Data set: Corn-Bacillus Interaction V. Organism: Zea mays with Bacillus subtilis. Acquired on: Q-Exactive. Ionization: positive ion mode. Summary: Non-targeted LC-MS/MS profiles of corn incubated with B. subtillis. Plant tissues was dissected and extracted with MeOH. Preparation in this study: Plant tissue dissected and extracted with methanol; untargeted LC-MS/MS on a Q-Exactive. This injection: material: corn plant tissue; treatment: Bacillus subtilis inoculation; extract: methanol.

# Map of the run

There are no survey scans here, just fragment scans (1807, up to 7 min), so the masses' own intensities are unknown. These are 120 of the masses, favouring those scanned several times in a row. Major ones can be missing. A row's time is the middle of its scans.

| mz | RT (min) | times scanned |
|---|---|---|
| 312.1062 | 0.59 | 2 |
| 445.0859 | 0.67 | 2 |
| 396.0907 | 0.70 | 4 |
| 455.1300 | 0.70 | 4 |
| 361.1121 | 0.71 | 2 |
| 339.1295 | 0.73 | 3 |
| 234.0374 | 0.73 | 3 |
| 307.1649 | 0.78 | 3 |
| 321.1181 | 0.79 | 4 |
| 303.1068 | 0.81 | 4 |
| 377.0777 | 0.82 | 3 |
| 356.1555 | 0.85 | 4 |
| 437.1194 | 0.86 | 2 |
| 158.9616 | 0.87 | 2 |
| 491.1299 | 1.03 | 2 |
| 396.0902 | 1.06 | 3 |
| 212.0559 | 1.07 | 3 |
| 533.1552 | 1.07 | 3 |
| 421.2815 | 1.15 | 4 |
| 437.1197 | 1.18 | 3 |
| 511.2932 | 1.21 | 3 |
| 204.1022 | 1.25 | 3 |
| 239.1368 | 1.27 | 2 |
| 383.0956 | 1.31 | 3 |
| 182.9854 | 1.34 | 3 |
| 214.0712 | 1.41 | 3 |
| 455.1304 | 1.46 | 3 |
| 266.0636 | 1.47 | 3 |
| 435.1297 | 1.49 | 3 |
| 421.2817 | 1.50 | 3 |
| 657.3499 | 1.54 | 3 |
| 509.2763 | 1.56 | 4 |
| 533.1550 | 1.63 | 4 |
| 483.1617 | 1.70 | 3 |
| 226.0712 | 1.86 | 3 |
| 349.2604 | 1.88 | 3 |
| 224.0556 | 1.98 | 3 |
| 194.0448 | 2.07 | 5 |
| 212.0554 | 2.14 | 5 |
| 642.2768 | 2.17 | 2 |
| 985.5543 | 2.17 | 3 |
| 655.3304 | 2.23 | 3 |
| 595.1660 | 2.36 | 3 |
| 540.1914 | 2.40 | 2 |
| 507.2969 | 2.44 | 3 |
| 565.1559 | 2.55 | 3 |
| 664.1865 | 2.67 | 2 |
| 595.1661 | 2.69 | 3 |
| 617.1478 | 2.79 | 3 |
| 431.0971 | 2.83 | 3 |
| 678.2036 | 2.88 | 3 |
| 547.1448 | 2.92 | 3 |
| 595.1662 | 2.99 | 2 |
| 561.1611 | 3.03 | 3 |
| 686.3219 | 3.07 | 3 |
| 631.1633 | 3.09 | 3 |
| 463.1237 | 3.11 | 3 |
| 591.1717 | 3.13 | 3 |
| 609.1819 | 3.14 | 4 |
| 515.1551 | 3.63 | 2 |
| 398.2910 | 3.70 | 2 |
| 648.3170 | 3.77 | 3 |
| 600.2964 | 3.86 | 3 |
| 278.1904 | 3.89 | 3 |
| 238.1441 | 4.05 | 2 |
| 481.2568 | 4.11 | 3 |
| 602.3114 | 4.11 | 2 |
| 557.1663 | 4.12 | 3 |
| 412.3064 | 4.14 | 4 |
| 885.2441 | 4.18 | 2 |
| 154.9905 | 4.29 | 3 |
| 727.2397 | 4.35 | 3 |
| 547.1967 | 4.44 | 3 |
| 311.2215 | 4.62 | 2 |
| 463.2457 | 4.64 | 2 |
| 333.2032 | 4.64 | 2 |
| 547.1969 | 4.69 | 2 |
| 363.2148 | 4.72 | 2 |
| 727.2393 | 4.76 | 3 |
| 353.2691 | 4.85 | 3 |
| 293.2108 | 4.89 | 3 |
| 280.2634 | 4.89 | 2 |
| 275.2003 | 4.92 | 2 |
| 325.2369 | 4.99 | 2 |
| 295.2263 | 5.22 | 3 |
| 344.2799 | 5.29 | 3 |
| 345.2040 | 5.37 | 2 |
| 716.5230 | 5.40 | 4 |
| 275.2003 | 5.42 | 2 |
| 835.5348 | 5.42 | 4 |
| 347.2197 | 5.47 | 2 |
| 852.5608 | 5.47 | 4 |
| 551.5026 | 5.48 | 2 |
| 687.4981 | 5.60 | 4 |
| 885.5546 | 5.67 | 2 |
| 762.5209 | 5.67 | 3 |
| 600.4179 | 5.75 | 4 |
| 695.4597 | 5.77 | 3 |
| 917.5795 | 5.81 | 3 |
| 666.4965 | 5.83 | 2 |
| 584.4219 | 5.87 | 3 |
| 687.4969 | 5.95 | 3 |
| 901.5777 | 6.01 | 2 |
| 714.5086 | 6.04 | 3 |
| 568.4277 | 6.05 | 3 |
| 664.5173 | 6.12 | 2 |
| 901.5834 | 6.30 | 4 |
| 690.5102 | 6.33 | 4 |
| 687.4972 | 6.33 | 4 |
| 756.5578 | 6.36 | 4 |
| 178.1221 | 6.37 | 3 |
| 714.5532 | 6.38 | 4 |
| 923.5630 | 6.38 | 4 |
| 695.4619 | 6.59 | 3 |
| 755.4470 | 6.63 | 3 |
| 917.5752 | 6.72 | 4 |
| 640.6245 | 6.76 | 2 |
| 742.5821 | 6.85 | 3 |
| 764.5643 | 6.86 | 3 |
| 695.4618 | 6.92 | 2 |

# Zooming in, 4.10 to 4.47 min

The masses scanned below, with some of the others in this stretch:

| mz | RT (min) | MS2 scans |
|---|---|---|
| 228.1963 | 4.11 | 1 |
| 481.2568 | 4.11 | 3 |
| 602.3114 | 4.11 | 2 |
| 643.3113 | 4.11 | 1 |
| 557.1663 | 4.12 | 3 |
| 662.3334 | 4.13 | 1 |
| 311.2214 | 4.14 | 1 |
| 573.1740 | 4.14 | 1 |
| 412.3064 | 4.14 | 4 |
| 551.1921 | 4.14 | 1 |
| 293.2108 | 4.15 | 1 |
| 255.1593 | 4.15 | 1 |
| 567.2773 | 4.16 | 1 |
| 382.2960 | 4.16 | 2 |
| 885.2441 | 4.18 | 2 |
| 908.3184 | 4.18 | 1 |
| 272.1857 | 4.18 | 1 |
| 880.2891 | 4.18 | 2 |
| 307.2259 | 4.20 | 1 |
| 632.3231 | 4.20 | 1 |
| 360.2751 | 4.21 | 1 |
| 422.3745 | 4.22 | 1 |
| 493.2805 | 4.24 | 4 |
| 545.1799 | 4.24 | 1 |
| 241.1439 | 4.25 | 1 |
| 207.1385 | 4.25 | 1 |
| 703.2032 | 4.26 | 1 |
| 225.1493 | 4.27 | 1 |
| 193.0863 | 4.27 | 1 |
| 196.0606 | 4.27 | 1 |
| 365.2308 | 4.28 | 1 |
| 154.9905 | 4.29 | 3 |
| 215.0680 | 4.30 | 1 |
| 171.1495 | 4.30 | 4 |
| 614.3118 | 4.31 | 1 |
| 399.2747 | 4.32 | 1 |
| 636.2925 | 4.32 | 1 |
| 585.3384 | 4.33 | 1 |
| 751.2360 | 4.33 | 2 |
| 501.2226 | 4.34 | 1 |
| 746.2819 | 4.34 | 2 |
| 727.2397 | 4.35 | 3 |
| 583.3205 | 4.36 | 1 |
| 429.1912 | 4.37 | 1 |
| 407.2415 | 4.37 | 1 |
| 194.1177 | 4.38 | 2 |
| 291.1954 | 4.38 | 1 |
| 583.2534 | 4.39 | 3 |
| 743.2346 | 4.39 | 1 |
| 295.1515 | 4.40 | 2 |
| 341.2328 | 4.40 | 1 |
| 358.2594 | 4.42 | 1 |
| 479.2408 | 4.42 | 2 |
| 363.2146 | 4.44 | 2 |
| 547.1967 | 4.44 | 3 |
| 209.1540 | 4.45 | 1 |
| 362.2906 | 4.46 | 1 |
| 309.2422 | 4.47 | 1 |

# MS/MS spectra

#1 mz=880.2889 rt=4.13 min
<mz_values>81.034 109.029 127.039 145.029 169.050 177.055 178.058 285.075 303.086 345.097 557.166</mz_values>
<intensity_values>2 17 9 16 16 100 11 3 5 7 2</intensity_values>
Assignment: Assigned product ions: 345.097 C18H17O7+, 177.055 C10H9O3+, 169.050 C8H9O4+, 145.029 C9H5O2+, 127.039 C6H7O3+, 109.029 C6H5O2+. [M+NH4]+ of C40H46O21; a weak lead is COc1cc(C=CC(=O)OCC2OC(COC(C)=O)(OC3OC(COC(C)=O)C(O)C(OC(C)=O)C3OC(C)=O)C(OC(=O)C=Cc3ccc(O)c(OC)c3)C2O)ccc1O or something close to it. Confidence 0.53.

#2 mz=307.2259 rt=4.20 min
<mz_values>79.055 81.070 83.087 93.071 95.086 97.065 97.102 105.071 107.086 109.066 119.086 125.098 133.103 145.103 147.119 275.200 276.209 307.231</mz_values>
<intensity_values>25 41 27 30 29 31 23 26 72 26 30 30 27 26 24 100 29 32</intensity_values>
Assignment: Composition C19H31O3+; not identified further. This scan alone may not settle the call. Confidence 0.98.
Ranked candidates for C19H30O3 [M+H]+:
- 0.06 CCC=CCC1=C(CCCCCCCC(=O)OC)CCC1=O (in silico)
- 0.04 CCCC=CC1=C(CCCCCCCC(=O)OC)C(=O)CC1
- 0.90 none of these

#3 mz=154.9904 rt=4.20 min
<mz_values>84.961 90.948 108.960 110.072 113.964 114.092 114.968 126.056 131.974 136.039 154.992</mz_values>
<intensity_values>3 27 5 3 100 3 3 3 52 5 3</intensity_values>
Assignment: Reads as inorganic or metal-containing ion. Confidence 0.80.

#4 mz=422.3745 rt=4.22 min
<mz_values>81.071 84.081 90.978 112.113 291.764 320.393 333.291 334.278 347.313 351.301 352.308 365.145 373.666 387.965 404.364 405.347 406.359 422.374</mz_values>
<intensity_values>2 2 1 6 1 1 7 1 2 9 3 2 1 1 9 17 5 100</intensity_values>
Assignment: Assigned product ions: 405.347 C25H45N2O2+, 404.364 C25H46N3O+, 351.301 C21H39N2O2+, 333.291 C21H37N2O+. Composition C25H48N3O2+; not identified further. Confidence 1.00.

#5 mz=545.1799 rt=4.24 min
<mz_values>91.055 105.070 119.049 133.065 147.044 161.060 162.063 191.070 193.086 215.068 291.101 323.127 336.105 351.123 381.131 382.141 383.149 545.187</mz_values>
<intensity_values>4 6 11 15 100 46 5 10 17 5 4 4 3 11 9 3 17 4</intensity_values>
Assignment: Likely formula C29H30O9 ([M+Na]+, ion C29H30NaO9+). This scan alone may not settle the call. Confidence 0.73.

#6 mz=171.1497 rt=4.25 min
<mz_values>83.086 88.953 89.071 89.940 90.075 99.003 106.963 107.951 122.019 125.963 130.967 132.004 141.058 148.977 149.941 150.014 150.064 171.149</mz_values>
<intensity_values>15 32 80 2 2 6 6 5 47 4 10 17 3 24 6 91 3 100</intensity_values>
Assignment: Ion formula probably C9H19N2O+. This spectrum alone may not be enough to confirm it. Much of the strong signal is not assigned to this ion.

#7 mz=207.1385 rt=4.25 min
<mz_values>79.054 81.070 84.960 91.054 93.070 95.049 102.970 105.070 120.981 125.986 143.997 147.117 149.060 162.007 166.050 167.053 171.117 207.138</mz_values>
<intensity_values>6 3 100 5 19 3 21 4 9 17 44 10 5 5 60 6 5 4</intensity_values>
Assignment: Composition C13H19O2+; not identified further. This scan alone may not settle the call. Much of the strong signal is not assigned to this ion.

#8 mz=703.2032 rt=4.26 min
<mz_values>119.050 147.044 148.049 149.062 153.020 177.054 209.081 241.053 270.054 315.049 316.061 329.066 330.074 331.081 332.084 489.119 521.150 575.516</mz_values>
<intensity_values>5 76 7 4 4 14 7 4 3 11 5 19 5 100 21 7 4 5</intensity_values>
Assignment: Assigned product ions: 331.081 C17H15O7+, 329.066 C17H13O7+, 147.044 C9H7O2+. Ion formula probably C37H35O14+. Confidence 0.51.

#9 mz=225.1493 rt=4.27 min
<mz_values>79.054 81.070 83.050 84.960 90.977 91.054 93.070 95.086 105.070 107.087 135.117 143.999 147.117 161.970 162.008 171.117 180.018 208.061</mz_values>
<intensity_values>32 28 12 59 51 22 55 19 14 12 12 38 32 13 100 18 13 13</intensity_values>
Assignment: Ion formula probably C13H21O3+. Much of the strong signal is not assigned to this ion.

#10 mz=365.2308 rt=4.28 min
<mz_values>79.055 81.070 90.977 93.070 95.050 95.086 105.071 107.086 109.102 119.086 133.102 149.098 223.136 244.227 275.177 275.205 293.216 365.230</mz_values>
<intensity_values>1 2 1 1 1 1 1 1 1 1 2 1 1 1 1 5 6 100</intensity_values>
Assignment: By mass alone: 119.086 C9H11+, 95.086 C7H11+, 95.050 C6H7O+, 93.070 C7H9+, 81.070 C6H9+.

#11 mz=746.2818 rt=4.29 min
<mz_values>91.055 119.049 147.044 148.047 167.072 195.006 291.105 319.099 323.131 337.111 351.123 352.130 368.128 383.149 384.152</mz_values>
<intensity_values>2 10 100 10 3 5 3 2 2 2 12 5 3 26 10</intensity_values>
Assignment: Likely formula C40H40O13 ([M+NH4]+, ion C40H44NO13+). Confidence 0.97.

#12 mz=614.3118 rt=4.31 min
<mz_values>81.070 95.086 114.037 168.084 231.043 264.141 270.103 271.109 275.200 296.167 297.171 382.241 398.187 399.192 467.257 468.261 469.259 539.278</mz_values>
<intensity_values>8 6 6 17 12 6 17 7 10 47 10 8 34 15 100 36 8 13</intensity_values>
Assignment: Likely formula C29H47N3O9S ([M+H]+, ion C29H48N3O9S+). Another ion of the same compound would help confirm this. Confidence 0.81.

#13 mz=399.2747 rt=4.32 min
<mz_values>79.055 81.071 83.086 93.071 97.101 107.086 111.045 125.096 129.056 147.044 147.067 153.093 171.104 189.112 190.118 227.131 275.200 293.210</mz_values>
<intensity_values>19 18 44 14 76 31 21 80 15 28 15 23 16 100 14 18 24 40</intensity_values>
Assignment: Ion formula probably C22H39O6+. Another ion of the same compound would help confirm this. Confidence 0.74.

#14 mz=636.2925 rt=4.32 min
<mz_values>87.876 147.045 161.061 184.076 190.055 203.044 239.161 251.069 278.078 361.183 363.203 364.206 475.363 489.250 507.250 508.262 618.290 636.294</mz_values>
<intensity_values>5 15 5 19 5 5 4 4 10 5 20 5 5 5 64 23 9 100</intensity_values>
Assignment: Appears at about the same time as scan 12, and together they fit one molecule, C29H47N3O9S, as [M+H]+ there and [M+Na]+ here. So this ion is probably C29H47N3NaO9S+.

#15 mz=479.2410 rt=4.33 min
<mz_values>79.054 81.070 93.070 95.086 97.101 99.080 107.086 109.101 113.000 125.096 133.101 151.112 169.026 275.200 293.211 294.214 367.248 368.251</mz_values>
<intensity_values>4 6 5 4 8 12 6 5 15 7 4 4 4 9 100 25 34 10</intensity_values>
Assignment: By mass alone: 109.101 C8H13+, 107.086 C8H11+, 99.080 C6H11O+, 97.101 C7H13+, 81.070 C6H9+.

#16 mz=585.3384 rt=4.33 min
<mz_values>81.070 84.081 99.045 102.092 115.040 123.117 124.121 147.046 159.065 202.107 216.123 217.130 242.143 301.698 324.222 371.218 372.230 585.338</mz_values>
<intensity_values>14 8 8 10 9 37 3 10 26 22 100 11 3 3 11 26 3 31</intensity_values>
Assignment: Ion formula probably C29H49N2O10+. Confidence 0.58.

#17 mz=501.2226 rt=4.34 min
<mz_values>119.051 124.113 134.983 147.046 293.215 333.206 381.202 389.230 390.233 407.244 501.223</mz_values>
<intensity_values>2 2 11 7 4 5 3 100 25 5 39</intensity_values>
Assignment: Ion formula probably C22H39NaO9P+. Another ion of the same compound would help confirm this. Confidence 0.66.

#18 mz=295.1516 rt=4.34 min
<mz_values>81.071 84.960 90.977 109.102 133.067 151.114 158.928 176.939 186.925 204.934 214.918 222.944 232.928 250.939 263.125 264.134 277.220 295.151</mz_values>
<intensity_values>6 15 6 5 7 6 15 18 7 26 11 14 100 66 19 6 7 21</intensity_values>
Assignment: Likely formula C14H24O5 ([M+Na]+, ion C14H24NaO5+). Much of the strong signal is not assigned to this ion.

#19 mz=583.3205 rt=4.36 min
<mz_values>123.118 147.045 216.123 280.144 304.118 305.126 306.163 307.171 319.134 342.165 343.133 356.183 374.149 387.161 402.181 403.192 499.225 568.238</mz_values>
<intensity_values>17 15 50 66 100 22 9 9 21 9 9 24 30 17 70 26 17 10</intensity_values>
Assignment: No confident match or formula.

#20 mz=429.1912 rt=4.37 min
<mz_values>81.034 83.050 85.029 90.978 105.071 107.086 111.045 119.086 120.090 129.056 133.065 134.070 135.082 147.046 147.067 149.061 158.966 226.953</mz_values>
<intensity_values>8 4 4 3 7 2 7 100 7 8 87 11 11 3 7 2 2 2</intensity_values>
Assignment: Ion formula probably C24H29O7+. Confidence 0.88.

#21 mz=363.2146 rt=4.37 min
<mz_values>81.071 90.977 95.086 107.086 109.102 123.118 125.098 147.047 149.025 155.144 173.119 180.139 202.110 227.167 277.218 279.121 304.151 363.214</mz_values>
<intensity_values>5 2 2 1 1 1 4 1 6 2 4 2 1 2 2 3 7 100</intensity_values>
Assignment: Ion formula probably C19H32NaO5+. Another ion of the same compound would help confirm this.

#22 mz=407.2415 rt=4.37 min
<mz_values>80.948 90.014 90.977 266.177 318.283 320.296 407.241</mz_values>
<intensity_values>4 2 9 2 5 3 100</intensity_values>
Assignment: Ion formula probably C23H35O6+. This scan alone may not settle the call.

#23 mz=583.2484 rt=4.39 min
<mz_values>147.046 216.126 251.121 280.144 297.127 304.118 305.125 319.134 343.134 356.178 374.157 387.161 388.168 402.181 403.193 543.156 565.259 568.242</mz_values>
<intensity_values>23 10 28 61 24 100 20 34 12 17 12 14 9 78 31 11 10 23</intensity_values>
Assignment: Ion formula probably C30H40NaO10+. This scan alone may not settle the call. Confidence 0.77.

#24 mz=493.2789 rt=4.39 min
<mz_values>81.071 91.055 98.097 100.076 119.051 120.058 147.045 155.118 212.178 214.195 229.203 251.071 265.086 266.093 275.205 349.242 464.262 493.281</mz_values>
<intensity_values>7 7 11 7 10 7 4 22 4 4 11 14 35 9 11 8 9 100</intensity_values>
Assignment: [M+H]+ of C28H36N4O4; a weak lead is O=C1C2c3cc(ccc3OC2c2ccc(O)cc2)C2CC(O)=NCCCN1CCCCNCCCN2 or something close to it. Confidence 0.51.
Ranked candidates for C28H36N4O4 [M+H]+:
- 0.35 O=C1C2c3cc(ccc3OC2c2ccc(O)cc2)C2CC(O)=NCCCN1CCCCNCCCN2
- 0.12 O=C1CC2NCCCNCCCCN(CCCN1)C(=O)C=Cc1ccc(O)c(c1)Oc1ccc2cc1
- 0.11 O=C1CC2NCCCNCCCCN(CCCN1)C(=O)C1c3c(cccc32)OC1c1ccc(O)cc1
- 0.06 O=C1CC2NCCCCNCCCN(CCCN1)C(=O)C1c3cc2ccc3OC1c1ccc(O)cc1
- 0.36 none of these

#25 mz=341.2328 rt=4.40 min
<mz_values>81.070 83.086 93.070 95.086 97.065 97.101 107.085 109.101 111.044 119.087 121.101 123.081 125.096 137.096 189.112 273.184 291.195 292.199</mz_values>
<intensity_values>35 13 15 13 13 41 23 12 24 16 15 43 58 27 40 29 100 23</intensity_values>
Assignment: Assigned ions: 291.195 C18H27O3+, 125.096 C8H13O+, 123.081 C8H11O+. A weak lead: FA 18:3;O3 methyl ester, C19H32O5, [M+H]+. Confidence 0.57.

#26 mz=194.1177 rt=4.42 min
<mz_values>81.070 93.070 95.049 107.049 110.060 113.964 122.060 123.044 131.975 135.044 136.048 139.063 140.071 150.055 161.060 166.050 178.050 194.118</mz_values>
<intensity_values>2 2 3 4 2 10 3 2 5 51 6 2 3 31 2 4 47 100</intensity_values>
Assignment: Likely formula C11H15NO2 ([M+H]+, ion C11H16NO2+). Confidence 0.73.

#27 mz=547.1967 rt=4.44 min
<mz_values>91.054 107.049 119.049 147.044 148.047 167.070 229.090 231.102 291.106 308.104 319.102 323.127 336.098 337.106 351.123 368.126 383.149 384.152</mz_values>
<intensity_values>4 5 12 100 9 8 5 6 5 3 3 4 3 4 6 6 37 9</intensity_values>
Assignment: Likely formula C31H30O9 ([M+H]+, ion C31H31O9+). Confidence 0.75.

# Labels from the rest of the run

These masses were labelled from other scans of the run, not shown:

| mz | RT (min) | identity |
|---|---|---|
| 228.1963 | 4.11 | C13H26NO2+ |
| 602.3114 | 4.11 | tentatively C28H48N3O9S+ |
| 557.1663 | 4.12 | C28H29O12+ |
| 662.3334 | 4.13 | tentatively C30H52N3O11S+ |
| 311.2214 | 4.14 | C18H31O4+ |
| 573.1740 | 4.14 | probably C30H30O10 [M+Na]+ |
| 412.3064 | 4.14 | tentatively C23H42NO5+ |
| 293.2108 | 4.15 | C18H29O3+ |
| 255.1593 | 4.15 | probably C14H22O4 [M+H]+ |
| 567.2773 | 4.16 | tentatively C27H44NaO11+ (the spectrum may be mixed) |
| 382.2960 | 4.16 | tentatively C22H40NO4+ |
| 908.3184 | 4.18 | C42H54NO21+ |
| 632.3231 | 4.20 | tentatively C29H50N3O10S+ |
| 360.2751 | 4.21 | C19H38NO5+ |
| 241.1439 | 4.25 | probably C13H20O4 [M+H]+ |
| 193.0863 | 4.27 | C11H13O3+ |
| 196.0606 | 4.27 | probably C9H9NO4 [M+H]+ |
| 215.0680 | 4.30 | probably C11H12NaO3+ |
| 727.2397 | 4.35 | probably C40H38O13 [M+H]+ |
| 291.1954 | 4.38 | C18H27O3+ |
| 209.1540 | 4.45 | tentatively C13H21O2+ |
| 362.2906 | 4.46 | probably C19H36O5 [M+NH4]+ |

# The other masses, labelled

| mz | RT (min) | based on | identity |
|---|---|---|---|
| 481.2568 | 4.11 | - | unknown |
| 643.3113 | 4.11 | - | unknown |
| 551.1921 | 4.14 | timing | probably [M+H]+ of the molecule that gives 573.1740 (C30H30O10) |
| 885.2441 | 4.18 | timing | probably [M+Na]+ of the molecule that gives 880.2891 (C40H46O21) |
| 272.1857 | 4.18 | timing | probably [M+NH4]+ of the molecule that gives 255.1593 (C14H22O4) |
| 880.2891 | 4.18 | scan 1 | tentatively COc1cc(C=CC(=O)OCC2OC(COC(C)=O)(OC3OC(COC(C)=O)C(O)C(OC(C)=O)C3OC(C)=O)C(OC(=O)C=Cc3ccc(O)c(OC)c3)C2O)ccc1O or an isomer, C40H46O21 [M+NH4]+ |
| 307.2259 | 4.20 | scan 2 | probably C19H31O3+ |
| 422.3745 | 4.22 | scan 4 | C25H48N3O2+ |
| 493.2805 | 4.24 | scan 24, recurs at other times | tentatively O=C1C2c3cc(ccc3OC2c2ccc(O)cc2)C2CC(O)=NCCCN1CCCCNCCCN2 or an isomer, C28H36N4O4 [M+H]+ (perhaps background, or a peak's tail) |
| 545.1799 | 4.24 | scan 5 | probably C29H30O9 [M+Na]+ |
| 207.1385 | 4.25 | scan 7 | probably C13H19O2+ (the spectrum may be mixed) |
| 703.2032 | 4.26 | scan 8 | tentatively C37H35O14+ |
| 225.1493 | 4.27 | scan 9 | tentatively C13H21O3+ (the spectrum may be mixed) |
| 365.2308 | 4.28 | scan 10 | unknown |
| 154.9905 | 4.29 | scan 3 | probably an inorganic or metal-containing ion |
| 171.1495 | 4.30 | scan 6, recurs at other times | tentatively C9H19N2O+ (the spectrum may be mixed) (perhaps background, or a peak's tail) |
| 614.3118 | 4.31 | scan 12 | probably C29H47N3O9S [M+H]+ |
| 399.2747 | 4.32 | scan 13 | tentatively C22H39O6+ |
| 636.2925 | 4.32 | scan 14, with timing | probably [M+Na]+ of the molecule that gives 614.3118 (C29H47N3O9S) |
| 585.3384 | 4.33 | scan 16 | tentatively C29H49N2O10+ |
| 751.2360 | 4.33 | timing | probably [M+Na]+ of the molecule that gives 746.2819 (C40H40O13) |
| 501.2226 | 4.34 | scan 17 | tentatively C22H39NaO9P+ |
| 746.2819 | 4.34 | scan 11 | probably C40H40O13 [M+NH4]+ |
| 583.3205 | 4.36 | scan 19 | unknown |
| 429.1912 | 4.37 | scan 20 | tentatively C24H29O7+ |
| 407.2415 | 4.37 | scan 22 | tentatively C23H35O6+ |
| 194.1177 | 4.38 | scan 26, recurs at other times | probably C11H15NO2 [M+H]+ (perhaps background, or a peak's tail) |
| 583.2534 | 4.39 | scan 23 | tentatively C30H40NaO10+ |
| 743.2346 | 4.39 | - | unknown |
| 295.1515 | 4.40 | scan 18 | probably C14H24O5 [M+Na]+ (the spectrum may be mixed) |
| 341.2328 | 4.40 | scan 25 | tentatively FA 18:3;O3 methyl ester, C19H32O5 [M+H]+ |
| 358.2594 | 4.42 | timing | probably [M+NH4]+ of the molecule that gives 341.2328 (tentatively FA 18:3;O3 methyl ester) |
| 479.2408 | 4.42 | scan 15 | unknown |
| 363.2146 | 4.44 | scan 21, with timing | probably [M+Na]+ of the molecule that gives 341.2328 (tentatively FA 18:3;O3 methyl ester) |
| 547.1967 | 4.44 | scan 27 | probably C31H30O9 [M+H]+ |
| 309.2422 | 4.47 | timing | probably [M+H-2H2O]+ of the molecule that gives 362.2906 (C19H36O5) |

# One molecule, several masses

- At 4.14 min, 2 masses probably come from one molecule, C30H30O10: 573.1740 [M+Na]+ and 551.1921 [M+H]+.
- At 4.15 min, 2 masses probably come from one molecule, C14H22O4: 255.1593 [M+H]+ and 272.1857 [M+NH4]+.
- At 4.18 min, 2 masses probably come from one molecule, tentatively COc1cc(C=CC(=O)OCC2OC(COC(C)=O)(OC3OC(COC(C)=O)C(O)C(OC(C)=O)C3OC(C)=O)C(OC(=O)C=Cc3ccc(O)c(OC)c3)C2O)ccc1O or an isomer (C40H46O21): 880.2891 [M+NH4]+ and 885.2441 [M+Na]+.
- At 4.31 min, 2 masses probably come from one molecule, C29H47N3O9S: 614.3118 [M+H]+ and 636.2925 [M+Na]+.
- At 4.34 min, 2 masses probably come from one molecule, C40H40O13: 746.2819 [M+NH4]+ and 751.2360 [M+Na]+.
- At 4.40 min, 3 masses probably come from one molecule, tentatively FA 18:3;O3 methyl ester (C19H32O5): 341.2328 [M+H]+, 363.2146 [M+Na]+ and 358.2594 [M+NH4]+.
- At 4.46 min, 2 masses probably come from one molecule, C19H36O5: 362.2906 [M+NH4]+ and 309.2422 [M+H-2H2O]+.